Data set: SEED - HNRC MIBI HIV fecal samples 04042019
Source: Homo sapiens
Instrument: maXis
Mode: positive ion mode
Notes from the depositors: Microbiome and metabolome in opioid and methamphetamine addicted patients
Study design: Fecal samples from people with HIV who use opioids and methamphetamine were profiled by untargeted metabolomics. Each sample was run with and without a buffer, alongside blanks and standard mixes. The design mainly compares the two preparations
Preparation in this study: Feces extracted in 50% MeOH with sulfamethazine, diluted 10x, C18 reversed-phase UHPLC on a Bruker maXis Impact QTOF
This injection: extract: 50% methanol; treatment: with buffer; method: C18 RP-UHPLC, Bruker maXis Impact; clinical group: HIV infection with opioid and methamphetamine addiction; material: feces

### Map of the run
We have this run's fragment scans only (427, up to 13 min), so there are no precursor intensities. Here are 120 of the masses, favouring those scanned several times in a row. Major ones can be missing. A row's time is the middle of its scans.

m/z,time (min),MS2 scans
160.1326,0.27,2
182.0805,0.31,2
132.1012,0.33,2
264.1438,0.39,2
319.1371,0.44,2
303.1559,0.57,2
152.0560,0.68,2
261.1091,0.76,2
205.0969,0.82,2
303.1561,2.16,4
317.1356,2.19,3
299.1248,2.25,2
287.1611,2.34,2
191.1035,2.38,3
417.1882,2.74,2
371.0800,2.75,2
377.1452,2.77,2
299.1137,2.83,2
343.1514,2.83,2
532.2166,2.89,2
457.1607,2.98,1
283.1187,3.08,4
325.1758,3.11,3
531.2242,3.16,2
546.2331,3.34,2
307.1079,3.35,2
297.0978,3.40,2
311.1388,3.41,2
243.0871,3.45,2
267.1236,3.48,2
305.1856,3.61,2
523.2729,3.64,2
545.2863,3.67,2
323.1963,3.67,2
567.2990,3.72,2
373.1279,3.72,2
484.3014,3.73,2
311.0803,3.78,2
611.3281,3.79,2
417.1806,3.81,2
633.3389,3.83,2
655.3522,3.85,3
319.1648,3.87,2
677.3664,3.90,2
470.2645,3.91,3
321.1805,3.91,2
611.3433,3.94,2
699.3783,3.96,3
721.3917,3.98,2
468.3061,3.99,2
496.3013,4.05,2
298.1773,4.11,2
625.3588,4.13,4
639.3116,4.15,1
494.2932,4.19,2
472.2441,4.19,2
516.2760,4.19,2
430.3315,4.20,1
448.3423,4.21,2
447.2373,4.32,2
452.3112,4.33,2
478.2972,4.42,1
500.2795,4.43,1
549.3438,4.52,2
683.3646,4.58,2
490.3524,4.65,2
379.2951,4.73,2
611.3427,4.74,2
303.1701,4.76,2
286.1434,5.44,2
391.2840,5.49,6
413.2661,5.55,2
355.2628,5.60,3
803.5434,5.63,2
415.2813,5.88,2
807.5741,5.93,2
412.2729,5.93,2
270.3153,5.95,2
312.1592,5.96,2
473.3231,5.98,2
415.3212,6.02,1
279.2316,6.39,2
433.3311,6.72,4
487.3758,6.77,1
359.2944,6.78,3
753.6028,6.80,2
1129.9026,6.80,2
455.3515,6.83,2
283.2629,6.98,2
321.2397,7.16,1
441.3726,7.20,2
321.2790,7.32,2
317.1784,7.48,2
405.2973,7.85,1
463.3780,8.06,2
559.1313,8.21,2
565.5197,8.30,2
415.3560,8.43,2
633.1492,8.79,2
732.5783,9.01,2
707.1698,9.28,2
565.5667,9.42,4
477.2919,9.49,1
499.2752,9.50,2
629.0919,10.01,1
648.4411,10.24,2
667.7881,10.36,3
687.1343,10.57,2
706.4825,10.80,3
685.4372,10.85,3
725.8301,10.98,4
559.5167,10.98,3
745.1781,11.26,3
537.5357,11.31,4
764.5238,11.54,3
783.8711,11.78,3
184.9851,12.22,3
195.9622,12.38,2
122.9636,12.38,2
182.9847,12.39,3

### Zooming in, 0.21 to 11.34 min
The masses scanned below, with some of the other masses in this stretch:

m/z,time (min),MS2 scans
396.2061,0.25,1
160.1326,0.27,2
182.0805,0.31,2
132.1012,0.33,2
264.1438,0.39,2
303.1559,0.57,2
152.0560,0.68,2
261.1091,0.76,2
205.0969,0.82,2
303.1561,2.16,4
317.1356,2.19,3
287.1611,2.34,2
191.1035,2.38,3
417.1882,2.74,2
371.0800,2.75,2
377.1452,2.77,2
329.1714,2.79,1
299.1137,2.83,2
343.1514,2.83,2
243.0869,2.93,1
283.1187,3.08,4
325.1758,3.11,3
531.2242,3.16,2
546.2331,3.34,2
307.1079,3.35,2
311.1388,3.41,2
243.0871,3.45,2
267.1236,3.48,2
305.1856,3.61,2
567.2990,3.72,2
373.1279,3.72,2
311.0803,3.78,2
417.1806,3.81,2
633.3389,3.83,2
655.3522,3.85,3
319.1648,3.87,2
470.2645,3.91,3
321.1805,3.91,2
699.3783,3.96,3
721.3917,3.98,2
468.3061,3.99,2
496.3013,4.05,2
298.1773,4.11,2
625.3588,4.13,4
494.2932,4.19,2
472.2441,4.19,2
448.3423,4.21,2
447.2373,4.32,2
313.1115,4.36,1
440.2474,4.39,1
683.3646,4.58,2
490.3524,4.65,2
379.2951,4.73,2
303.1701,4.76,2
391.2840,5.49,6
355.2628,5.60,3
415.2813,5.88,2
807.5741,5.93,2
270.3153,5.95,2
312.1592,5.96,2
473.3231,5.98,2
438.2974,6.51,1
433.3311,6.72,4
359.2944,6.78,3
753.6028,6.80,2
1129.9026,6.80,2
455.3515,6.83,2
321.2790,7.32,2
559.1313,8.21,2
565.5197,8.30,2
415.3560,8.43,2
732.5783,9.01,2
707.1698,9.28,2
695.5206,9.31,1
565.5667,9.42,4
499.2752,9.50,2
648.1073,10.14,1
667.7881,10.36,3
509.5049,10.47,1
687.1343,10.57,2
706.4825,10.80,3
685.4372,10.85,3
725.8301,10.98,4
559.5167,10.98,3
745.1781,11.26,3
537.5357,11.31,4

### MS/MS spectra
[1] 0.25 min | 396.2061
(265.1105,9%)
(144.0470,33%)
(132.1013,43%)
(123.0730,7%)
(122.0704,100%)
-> Small ions: 132.1013 C6H14NO2+, 122.0704 C6H8N3+. Ranked ion formulas (unconfirmed): C18H30N5O3S+, score 0.22.

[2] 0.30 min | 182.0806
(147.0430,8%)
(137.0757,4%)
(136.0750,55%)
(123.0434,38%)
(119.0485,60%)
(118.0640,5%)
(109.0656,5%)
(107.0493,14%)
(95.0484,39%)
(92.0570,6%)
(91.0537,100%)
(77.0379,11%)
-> [M+H]+ of Tyrosine (C9H11NO3); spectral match. NC(Cc1ccc(O)cc1)C(=O)O Isomers are not excluded.
Assigned peaks: 77.0379: C6H5+ phenyl | 91.0537: C7H7+ benzyl/tropylium | 95.0484: C6H7O+ (*c1ccc(O)cc1) | 107.0493: C7H7O+ hydroxybenzyl | 119.0485: C8H7O+ loss of CH5NO2 | 123.0434: C7H7O2+ loss of C2H5NO | 136.0750: C8H10NO+ tyrosine immonium | 147.0430: C9H7O2+ loss of H2O + NH3

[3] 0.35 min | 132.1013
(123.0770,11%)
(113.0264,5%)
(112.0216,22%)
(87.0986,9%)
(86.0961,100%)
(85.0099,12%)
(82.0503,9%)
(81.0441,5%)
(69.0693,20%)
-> C6H14NO2+; most likely C6H13NO2 as [M+H]+. No structure assigned. (p = 0.95).
Assigned peaks: 69.0693: C5H9+ loss of CH5NO2 | 86.0961: C5H12N+ loss of CH2O2
Ranked candidates for C6H13NO2 [M+H]+: Leucine, CC(C)CC(N)C(=O)O, p=0.18 | Isoleucine, CCC(C)C(N)C(=O)O, p=0.06 | Norleucine, CCCCC(N)C(=O)O, p=0.03 | something else, p=0.73

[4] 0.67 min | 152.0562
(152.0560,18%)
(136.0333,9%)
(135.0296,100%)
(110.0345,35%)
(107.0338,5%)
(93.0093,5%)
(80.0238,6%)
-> The ion is C5H6N5O+. (p = 1.00). Likely class: Imidazopyrimidines.
Assigned peaks: 80.0238: C3H2N3+ loss of C2H4N2O | 107.0338: C4H3N4+ loss of CH3NO | 110.0345: C4H4N3O+ loss of CH2N2 | 135.0296: C5H3N4O+ loss of NH3 | 152.0560: precursor

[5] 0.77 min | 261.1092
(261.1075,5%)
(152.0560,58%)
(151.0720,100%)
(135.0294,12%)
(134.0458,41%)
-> Tentative composition C11H13N6O2+. (p = 0.78).
Assigned peaks: 134.0458: C5H4N5+ | 135.0294: C5H3N4O+ | 152.0560: C5H6N5O+ | 261.1075: precursor

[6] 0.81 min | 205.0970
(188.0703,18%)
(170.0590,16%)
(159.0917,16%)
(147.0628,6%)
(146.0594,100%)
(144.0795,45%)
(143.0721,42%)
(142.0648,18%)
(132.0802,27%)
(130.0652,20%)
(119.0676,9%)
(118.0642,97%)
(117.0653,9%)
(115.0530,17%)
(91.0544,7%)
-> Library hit: Tryptophan; C11H12N2O2; [M+H]+; C(N)(Cc1c[nH]c2ccccc12)C(=O)O. No standard was run, so an isomer is possible.
Assigned peaks: 91.0544: C7H7+ | 115.0530: C9H7+ loss of C2H6N2O2 | 117.0653: C4H9N2O2+ loss of C7H4 | 118.0642: C8H8N+ (*c1c[nH]c2ccccc12) | 130.0652: C9H8N+ indolylmethyl (quinolinium) | 132.0802: C9H10N+ (*Cc1c[nH]c2ccccc12) | 142.0648: C10H8N+ loss of CH5NO2 | 143.0721: C10H9N+• | 144.0795: C10H10N+ loss of CH3NO2 | 146.0594: C9H8NO+ loss of C2H5NO | 159.0917: C10H11N2+ tryptophan immonium | 170.0590: C11H8NO+ loss of H2O + NH3 | 188.0703: C11H10NO2+ loss of NH3

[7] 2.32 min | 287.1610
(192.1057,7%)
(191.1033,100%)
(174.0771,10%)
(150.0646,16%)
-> [M+H]+, C14H18N6O, Nc1nc(NC2CC2)c2ncn(C3C=CC(CO)C3)c2n1, abacavir [level 2].
Assigned peaks: 150.0646: C7H8N3O+ | 174.0771: C8H8N5+ | 191.1033: C8H11N6+ (*n1cnc2c(NC3CC3)nc(N)nc21)

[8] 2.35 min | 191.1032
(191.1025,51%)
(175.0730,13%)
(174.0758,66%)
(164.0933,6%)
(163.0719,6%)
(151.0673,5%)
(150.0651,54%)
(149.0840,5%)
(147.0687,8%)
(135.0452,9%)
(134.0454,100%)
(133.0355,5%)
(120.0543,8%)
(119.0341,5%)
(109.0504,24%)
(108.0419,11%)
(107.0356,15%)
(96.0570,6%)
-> C8H11N6+; most likely C8H10N6 as [M+H]+. No structure assigned. (p = 0.99).
Assigned peaks: 107.0356: C4H3N4+ loss of C4H8N2 | 108.0419: C4H4N4+• | 109.0504: C4H5N4+ loss of C4H6N2 | 119.0341: C5H3N4+ loss of C3H8N2 | 120.0543: C6H6N3+ loss of C2H5N3 | 134.0454: C5H4N5+ loss of C3H7N | 163.0719: C6H7N6+ loss of C2H4 | 174.0758: C8H8N5+ loss of NH3 | 191.1025: precursor
Ranked candidates for C8H10N6 [M+H]+: 6-N-cyclopropyl-7H-purine-2,6-diamine, Nc1nc(NC2CC2)c2[nH]cnc2n1, p=0.47 | something else, p=0.53

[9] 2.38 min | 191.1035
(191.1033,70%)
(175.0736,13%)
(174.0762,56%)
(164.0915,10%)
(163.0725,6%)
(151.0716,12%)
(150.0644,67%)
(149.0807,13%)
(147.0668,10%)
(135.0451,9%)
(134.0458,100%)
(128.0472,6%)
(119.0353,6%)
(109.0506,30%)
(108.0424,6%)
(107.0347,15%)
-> C8H11N6+; most likely C8H10N6 as [M+H]+. No structure assigned. (p = 0.99).
Assigned peaks: 107.0347: C4H3N4+ loss of C4H8N2 | 109.0506: C4H5N4+ loss of C4H6N2 | 119.0353: C5H3N4+ loss of C3H8N2 | 134.0458: C5H4N5+ loss of C3H7N | 149.0807: C7H9N4+ loss of CH2N2 | 163.0725: C6H7N6+ loss of C2H4 | 164.0915: C7H10N5+ loss of HCN | 174.0762: C8H8N5+ loss of NH3 | 191.1033: precursor
Ranked candidates for C8H10N6 [M+H]+: 6-N-cyclopropyl-7H-purine-2,6-diamine, Nc1nc(NC2CC2)c2[nH]cnc2n1, p=0.47 | something else, p=0.53

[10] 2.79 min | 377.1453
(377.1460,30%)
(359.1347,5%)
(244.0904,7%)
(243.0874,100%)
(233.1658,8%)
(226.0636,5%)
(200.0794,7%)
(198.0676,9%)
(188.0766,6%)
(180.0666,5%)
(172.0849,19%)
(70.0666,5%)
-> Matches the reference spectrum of Riboflavin. Formula C17H20N4O6, ion [M+H]+, structure Cc1cc2nc3c(=O)[nH]c(=O)nc-3n(CC(O)C(O)C(O)CO)c2cc1C.
Assigned peaks: 243.0874: C14H13NO3+• | 377.1460: precursor

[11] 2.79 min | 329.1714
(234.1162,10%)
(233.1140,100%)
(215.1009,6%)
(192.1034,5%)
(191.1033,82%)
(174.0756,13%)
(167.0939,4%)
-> Tentative composition C16H21N6O2+. (p = 0.61).
Assigned peaks: 174.0756: C8H8N5+ | 191.1033: C8H11N6+ | 233.1140: C10H13N6O+ loss of C6H8O
Ranked candidates for C16H20N6O2 [M+H]+: CC(=O)Nc1nc(N2CCC2)c2ncn(C3C=CC(CO)C3)c2n1 (in silico), p=0.12 | something else, p=0.88

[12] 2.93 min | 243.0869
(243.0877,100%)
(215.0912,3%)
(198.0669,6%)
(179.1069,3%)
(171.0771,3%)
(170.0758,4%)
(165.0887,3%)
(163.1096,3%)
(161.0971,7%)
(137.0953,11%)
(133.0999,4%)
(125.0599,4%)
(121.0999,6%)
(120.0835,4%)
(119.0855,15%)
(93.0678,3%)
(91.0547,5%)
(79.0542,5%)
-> Tentative composition C12H11N4O2+. A better scan would help confirm this.

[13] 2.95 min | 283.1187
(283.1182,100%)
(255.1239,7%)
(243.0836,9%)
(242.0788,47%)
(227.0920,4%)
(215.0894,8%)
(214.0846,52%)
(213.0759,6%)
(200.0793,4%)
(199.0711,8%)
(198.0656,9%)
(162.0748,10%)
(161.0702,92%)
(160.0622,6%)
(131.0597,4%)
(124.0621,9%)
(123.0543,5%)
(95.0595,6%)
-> C15H15N4O2+; most likely C15H14N4O2 as [M+H]+. No structure assigned. (p = 0.97).
Assigned peaks: 95.0595: C5H7N2+ | 123.0543: C6H7N2O+ | 124.0621: C6H8N2O+• | 131.0597: C8H7N2+ | 161.0702: C9H9N2O+ | 198.0656: C11H8N3O+ loss of C4H7NO | 213.0759: C11H9N4O+ loss of C4H6O | 214.0846: C13H12NO2+ loss of C2H3N3 | 227.0920: C12H11N4O+ loss of C3H4O | 242.0788: C12H10N4O2+• | 283.1182: precursor
Ranked candidates for C15H14N4O2 [M+H]+: 3-Hydroxynevirapine, Cc1c(O)cnc2c1NC(=O)c1cccnc1N2C1CC1, p=0.30 | 2-Hydroxynevirapine, Cc1cc(=O)[nH]c2c1NC(=O)c1cccnc1N2C1CC1, p=0.27 | Cc1ccnc2c1NC(=O)c1c([nH]ccc1=O)N2C1CC1, p=0.14 | 8-Hydroxynevirapine, Cc1ccnc2c1NC(=O)c1cc(O)cnc1N2C1CC1, p=0.12 | something else, p=0.17

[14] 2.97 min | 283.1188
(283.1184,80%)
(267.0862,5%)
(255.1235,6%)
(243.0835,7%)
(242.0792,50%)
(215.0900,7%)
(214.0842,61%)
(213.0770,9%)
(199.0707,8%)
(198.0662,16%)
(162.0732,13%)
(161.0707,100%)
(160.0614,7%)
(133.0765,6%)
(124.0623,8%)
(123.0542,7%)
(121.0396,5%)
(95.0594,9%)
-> C15H14N4O2, seen as [M+H]+. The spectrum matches 2-Hydroxynevirapine, Cc1cc(=O)[nH]c2c1NC(=O)c1cccnc1N2C1CC1 (MSI level 2).
Assigned peaks: 95.0594: C5H7N2+ | 121.0396: C6H5N2O+ | 123.0542: C6H7N2O+ | 161.0707: C9H9N2O+ | 198.0662: C13H10O2+• | 214.0842: C13H12NO2+ loss of C2H3N3 | 242.0792: C12H10N4O2+• | 255.1235: C14H15N4O+ loss of CO | 283.1184: precursor

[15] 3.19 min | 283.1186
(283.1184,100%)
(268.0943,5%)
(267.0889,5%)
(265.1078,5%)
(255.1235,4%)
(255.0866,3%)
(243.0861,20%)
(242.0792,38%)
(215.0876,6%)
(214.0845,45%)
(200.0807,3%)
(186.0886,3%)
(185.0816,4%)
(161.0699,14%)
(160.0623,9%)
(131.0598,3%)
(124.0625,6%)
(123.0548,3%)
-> C15H15N4O2+; most likely C15H14N4O2 as [M+H]+. No structure assigned. (p = 0.99). Likely class: Organonitrogen compounds.
Assigned peaks: 123.0548: C6H7N2O+ | 124.0625: C6H8N2O+• | 131.0598: C8H7N2+ | 160.0623: C9H8N2O+• | 161.0699: C9H9N2O+ | 185.0816: C10H9N4+ loss of C5H6O2 | 200.0807: C11H10N3O+ loss of C4H5NO | 214.0845: C13H12NO2+ loss of C2H3N3 | 242.0792: C12H10N4O2+• | 243.0861: C12H11N4O2+ loss of C3H4 | 255.0866: C13H11N4O2+ loss of C2H4 | 255.1235: C14H15N4O+ loss of CO | 265.1078: C15H13N4O+ loss of H2O | 268.0943: C14H12N4O2+• | 283.1184: precursor
Ranked candidates for C15H14N4O2 [M+H]+: 3-Hydroxynevirapine, Cc1c(O)cnc2c1NC(=O)c1cccnc1N2C1CC1, p=0.30 | 2-Hydroxynevirapine, Cc1cc(=O)[nH]c2c1NC(=O)c1cccnc1N2C1CC1, p=0.27 | Cc1ccnc2c1NC(=O)c1c([nH]ccc1=O)N2C1CC1, p=0.14 | 8-Hydroxynevirapine, Cc1ccnc2c1NC(=O)c1cc(O)cnc1N2C1CC1, p=0.12 | something else, p=0.17

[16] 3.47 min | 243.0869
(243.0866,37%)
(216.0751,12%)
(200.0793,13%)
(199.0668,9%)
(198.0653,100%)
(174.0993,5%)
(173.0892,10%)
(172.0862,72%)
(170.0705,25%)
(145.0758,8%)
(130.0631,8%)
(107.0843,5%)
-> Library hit: lumichrome; C12H10N4O2; [M+H]+; Cc1cc2nc3c(O)nc(O)nc3nc2cc1C.
Assigned peaks: 145.0758: C9H9N2+ loss of C3H2N2O2 | 170.0705: C10H8N3+ loss of C2H3NO2 | 172.0862: C10H10N3+ loss of C2HNO2 | 198.0653: C11H8N3O+ loss of CH3NO | 216.0751: C11H10N3O2+ loss of HCN | 243.0866: precursor

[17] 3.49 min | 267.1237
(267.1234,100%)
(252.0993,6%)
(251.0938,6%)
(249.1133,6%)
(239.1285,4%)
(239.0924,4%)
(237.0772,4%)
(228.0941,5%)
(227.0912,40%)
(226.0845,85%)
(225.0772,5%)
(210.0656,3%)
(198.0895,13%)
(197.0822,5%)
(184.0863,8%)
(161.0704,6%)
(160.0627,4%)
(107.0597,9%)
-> Level 2: Nevirapine | C15H14N4O | [M+H]+ | Cc1ccnc2c1NC(=O)c1cccnc1N2C1CC1.
Assigned peaks: 107.0597: C6H7N2+ | 161.0704: C9H9N2O+ | 184.0863: C11H10N3+ loss of C4H5NO | 198.0895: C13H12NO+ loss of C2H3N3 | 210.0656: C12H8N3O+ loss of C3H7N | 226.0845: C12H10N4O+• | 227.0912: C12H11N4O+ loss of C3H4 | 239.0924: C13H11N4O+ loss of C2H4 | 239.1285: C14H15N4+ loss of CO | 267.1234: precursor

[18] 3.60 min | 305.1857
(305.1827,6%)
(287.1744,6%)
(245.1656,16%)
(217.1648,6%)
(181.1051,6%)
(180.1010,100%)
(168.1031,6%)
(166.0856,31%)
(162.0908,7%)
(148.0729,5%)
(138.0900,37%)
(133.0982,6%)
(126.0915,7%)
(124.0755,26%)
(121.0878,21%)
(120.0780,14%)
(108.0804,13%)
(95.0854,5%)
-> The ion is C17H25N2O3+. (p = 0.98).
Assigned peaks: 95.0854: C7H11+ | 108.0804: C7H10N+ | 121.0878: C8H11N+• | 124.0755: C7H10NO+ | 126.0915: C7H12NO+ | 138.0900: C8H12NO+ | 162.0908: C10H12NO+ | 166.0856: C9H12NO2+ | 180.1010: C10H14NO2+ | 287.1744: C17H23N2O2+ loss of H2O | 305.1827: precursor

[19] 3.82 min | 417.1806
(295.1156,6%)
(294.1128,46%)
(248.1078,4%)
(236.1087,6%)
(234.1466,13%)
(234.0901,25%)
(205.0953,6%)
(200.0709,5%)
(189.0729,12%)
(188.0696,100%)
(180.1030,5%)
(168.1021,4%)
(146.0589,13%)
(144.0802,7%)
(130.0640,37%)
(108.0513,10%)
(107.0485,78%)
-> C25H25N2O4+; most likely C25H24N2O4 as [M+H]+. No structure assigned. (p = 0.99).
Assigned peaks: 107.0485: C7H7O+ | 130.0640: C9H8N+ | 144.0802: C10H10N+ | 146.0589: C9H8NO+ | 188.0696: C11H10NO2+ | 205.0953: C11H13N2O2+ | 234.0901: C16H12NO+ | 294.1128: C21H14N2+•

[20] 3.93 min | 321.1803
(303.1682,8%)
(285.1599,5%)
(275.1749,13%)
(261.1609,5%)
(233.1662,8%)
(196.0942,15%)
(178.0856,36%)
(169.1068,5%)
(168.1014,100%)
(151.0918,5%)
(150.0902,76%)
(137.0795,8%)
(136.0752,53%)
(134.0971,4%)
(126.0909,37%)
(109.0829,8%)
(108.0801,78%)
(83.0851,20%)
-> C17H25N2O4+; most likely C17H24N2O4 as [M+H]+. No structure assigned. (p = 0.91).
Assigned peaks: 83.0851: C6H11+ | 108.0801: C7H10N+ | 126.0909: C7H12NO+ | 136.0752: C8H10NO+ | 150.0902: C9H12NO+ | 168.1014: C9H14NO2+ | 178.0856: C10H12NO2+ | 275.1749: C16H23N2O2+ loss of CH2O2 | 303.1682: C17H23N2O3+ loss of H2O

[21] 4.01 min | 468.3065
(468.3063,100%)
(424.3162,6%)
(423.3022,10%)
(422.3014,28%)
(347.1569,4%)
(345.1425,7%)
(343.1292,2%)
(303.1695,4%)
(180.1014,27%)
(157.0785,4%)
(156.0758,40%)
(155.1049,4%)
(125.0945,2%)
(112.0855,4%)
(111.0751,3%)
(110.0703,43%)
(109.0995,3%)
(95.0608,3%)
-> C24H42N3O6+; most likely C24H41N3O6 as [M+H]+. No structure assigned. (p = 0.93).
Assigned peaks: 95.0608: C5H7N2+ | 110.0703: C5H8N3+ | 112.0855: C5H10N3+ | 156.0758: C6H10N3O2+ | 180.1014: C10H14NO2+ | 424.3162: C23H42N3O4+ loss of CO2 | 468.3063: precursor

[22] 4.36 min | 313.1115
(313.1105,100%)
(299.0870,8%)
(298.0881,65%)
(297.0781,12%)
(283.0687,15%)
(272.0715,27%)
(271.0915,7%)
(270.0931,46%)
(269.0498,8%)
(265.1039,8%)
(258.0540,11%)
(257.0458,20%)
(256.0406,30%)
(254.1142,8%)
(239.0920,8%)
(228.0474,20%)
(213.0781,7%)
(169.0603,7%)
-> Small ions: 169.0603 C7H9N2O3+.

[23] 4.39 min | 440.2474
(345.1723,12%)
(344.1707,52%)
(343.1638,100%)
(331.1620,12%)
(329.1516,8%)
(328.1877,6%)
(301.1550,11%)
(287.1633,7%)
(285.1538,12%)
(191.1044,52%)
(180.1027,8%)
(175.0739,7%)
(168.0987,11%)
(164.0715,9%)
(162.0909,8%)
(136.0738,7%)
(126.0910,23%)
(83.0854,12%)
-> Small ions: 126.0910 C7H12NO+, 83.0854 C6H11+.

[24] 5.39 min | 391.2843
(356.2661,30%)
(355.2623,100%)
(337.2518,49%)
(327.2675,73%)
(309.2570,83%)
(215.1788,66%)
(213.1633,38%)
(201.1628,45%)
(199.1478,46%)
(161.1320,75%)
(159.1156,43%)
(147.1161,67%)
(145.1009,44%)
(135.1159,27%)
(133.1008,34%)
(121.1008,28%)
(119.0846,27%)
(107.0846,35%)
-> 12-Ketolithocholic acid, C24H38O4, [M+H]+, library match (level 2). SMILES CC(CCC(=O)O)C1CCC2C3CCC4CC(O)CCC4(C)C3CC(=O)C12C.
Assigned peaks: 107.0846: C8H11+ | 119.0846: C9H11+ | 121.1008: C9H13+ | 133.1008: C10H13+ | 135.1159: C10H15+ | 145.1009: C11H13+ | 147.1161: C11H15+ | 159.1156: C12H15+ | 161.1320: C12H17+ | 199.1478: C15H19+ | 201.1628: C15H21+ | 213.1633: C16H21+ | 215.1788: C16H23+ | 309.2570: C23H33+ | 327.2675: C23H35O+ loss of CH2O2 + H2O | 337.2518: C24H33O+ loss of 3 H2O | 355.2623: C24H35O2+ loss of 2 H2O

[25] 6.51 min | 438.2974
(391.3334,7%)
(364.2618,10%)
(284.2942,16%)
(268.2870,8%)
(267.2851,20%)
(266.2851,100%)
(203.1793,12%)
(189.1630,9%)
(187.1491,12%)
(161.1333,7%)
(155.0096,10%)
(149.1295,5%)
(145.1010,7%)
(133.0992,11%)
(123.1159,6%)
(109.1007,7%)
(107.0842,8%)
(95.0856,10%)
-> Small ions: 123.1159 C9H15+, 109.1007 C8H13+, 95.0856 C7H11+.

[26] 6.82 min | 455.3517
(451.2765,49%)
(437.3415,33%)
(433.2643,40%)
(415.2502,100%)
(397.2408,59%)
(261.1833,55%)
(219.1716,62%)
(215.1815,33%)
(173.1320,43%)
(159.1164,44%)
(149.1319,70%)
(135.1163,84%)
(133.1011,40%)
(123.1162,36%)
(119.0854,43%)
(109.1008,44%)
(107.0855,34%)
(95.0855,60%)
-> The ion is C30H47O3+. (p = 0.99). Likely class: Prenol lipids.
Assigned peaks: 95.0855: C7H11+ | 107.0855: C8H11+ | 109.1008: C8H13+ | 119.0854: C9H11+ | 123.1162: C9H15+ | 133.1011: C10H13+ | 135.1163: C10H15+ | 149.1319: C11H17+ | 159.1164: C12H15+ | 173.1320: C13H17+ | 261.1833: C17H25O2+

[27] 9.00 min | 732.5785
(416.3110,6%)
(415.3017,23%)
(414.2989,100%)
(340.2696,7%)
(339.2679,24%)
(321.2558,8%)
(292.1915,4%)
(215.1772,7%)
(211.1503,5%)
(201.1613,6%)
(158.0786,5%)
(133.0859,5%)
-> C44H78NO7+; most likely C44H77NO7 as [M+H]+. No structure assigned. (p = 0.85).
Assigned peaks: 321.2558: C24H33+ | 414.2989: C26H40NO3+
Ranked candidates for C44H77NO7 [M+H]+: CCCCCCC(O)CCCCCCCCCCC(=O)OC1CCC2(C)C(CCC3C2CC(O)C2(C)C(C(C)CCC(=O)NCC(=O)O)CCC32)C1 (in silico), p=0.16 | something else, p=0.84

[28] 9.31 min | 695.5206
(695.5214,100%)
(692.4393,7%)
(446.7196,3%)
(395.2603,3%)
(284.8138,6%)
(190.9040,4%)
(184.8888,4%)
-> Likely inorganic or metal-containing ion. (p = 0.65)

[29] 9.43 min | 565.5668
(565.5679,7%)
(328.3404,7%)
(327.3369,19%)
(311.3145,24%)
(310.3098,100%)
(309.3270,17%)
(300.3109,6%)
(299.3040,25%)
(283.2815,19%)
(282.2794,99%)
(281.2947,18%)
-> Tentative composition C36H73N2O2+. This spectrum alone may not be enough to confirm it.

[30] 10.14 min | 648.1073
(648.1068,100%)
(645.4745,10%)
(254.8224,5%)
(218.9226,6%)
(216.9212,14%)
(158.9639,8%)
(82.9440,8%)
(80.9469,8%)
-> Likely inorganic or metal-containing ion. (p = 0.65)

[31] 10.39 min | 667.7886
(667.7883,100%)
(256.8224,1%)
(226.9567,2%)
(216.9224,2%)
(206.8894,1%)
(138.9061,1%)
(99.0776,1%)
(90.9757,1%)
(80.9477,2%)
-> Likely inorganic or metal-containing ion. (p = 0.65)

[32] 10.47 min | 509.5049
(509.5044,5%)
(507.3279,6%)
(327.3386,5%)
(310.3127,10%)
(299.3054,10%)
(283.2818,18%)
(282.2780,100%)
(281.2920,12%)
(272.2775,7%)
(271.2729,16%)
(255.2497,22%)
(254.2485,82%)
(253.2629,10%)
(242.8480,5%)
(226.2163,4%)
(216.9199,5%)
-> Tentative composition C32H65N2O2+. A better scan would help confirm this.

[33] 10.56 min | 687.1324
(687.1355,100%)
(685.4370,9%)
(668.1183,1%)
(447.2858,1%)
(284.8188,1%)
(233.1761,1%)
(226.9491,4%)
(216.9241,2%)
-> Likely inorganic or metal-containing ion. A better scan would help confirm this. (p = 0.77)

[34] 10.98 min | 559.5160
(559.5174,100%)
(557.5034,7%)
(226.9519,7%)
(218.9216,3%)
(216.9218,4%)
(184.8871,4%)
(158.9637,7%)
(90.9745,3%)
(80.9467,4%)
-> Likely inorganic or metal-containing ion. (p = 0.80)

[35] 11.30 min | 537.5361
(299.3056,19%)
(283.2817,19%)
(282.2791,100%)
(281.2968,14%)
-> Tentative composition C34H69N2O2+. A better scan would help confirm this.

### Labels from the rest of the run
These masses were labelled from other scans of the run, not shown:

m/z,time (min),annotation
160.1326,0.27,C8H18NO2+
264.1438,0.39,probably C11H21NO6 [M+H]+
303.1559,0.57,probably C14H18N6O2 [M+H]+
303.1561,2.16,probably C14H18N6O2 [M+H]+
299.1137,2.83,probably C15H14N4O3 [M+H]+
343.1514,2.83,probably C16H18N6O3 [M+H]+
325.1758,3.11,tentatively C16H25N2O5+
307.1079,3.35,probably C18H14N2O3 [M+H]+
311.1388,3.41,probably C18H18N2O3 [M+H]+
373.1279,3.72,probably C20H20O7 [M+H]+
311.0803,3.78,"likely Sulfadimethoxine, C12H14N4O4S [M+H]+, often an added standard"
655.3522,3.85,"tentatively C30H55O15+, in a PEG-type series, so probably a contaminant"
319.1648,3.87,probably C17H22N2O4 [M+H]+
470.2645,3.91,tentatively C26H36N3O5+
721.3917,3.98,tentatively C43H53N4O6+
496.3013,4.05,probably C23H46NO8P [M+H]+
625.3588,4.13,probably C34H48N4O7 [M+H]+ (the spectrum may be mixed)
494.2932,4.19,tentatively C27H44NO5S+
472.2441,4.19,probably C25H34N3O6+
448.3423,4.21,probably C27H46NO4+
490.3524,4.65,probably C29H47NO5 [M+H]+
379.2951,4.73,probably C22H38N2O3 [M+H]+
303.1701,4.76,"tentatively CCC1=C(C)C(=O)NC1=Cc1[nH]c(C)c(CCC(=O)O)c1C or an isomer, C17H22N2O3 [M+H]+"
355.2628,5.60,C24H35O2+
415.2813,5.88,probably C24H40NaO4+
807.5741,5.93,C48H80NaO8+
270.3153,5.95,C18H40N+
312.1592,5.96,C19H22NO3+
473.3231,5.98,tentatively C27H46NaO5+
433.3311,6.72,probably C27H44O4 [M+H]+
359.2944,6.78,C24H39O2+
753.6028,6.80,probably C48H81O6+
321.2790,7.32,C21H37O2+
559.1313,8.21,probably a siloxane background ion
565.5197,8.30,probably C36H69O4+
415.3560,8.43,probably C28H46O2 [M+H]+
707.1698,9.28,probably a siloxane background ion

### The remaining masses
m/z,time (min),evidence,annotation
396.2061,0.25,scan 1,unlabelled
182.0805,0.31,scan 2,"putatively Tyrosine, C9H11NO3 [M+H]+"
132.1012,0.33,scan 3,probably C6H13NO2 [M+H]+
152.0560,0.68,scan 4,C5H6N5O+
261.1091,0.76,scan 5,tentatively C11H13N6O2+
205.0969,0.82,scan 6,"putatively Tryptophan, C11H12N2O2 [M+H]+"
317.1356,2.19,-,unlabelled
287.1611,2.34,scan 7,"putatively abacavir, C14H18N6O [M+H]+"
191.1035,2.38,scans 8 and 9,probably C8H10N6 [M+H]+
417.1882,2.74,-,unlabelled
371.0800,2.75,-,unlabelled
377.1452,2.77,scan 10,"putatively Riboflavin, C17H20N4O6 [M+H]+"
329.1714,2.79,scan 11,tentatively C16H21N6O2+
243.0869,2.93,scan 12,tentatively C12H11N4O2+
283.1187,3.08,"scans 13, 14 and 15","putatively 2-Hydroxynevirapine, C15H14N4O2 [M+H]+"
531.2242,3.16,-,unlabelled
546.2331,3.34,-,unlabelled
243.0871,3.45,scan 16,"putatively lumichrome, C12H10N4O2 [M+H]+"
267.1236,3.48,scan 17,"putatively Nevirapine, C15H14N4O [M+H]+"
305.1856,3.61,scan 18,C17H25N2O3+
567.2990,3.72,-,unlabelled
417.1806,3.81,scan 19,probably C25H24N2O4 [M+H]+
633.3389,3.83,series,"probably a PEG-type polymer or detergent, one of a series 44.026 Da apart in neutral mass"
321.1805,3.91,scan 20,probably C17H24N2O4 [M+H]+
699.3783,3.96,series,"probably a PEG-type polymer or detergent, one of a series 44.026 Da apart in neutral mass"
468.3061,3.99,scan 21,probably C24H41N3O6 [M+H]+
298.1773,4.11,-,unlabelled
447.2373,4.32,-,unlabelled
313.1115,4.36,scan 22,unlabelled
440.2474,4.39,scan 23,unlabelled
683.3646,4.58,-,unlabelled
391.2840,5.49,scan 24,"putatively 12-Ketolithocholic acid, C24H38O4 [M+H]+"
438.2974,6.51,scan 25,unlabelled
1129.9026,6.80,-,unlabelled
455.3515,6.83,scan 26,C30H47O3+
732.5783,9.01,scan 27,probably C44H77NO7 [M+H]+
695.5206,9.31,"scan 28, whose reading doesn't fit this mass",unlabelled
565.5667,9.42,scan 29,tentatively C36H73N2O2+
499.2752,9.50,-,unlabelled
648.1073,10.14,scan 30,probably an inorganic or metal-containing ion
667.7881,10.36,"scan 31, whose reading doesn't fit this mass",unlabelled
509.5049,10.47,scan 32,tentatively C32H65N2O2+
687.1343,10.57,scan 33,probably an inorganic or metal-containing ion
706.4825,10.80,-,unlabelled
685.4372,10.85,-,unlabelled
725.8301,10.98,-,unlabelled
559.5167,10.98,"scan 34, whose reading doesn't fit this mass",unlabelled
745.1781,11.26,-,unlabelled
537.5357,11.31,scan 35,tentatively C34H69N2O2+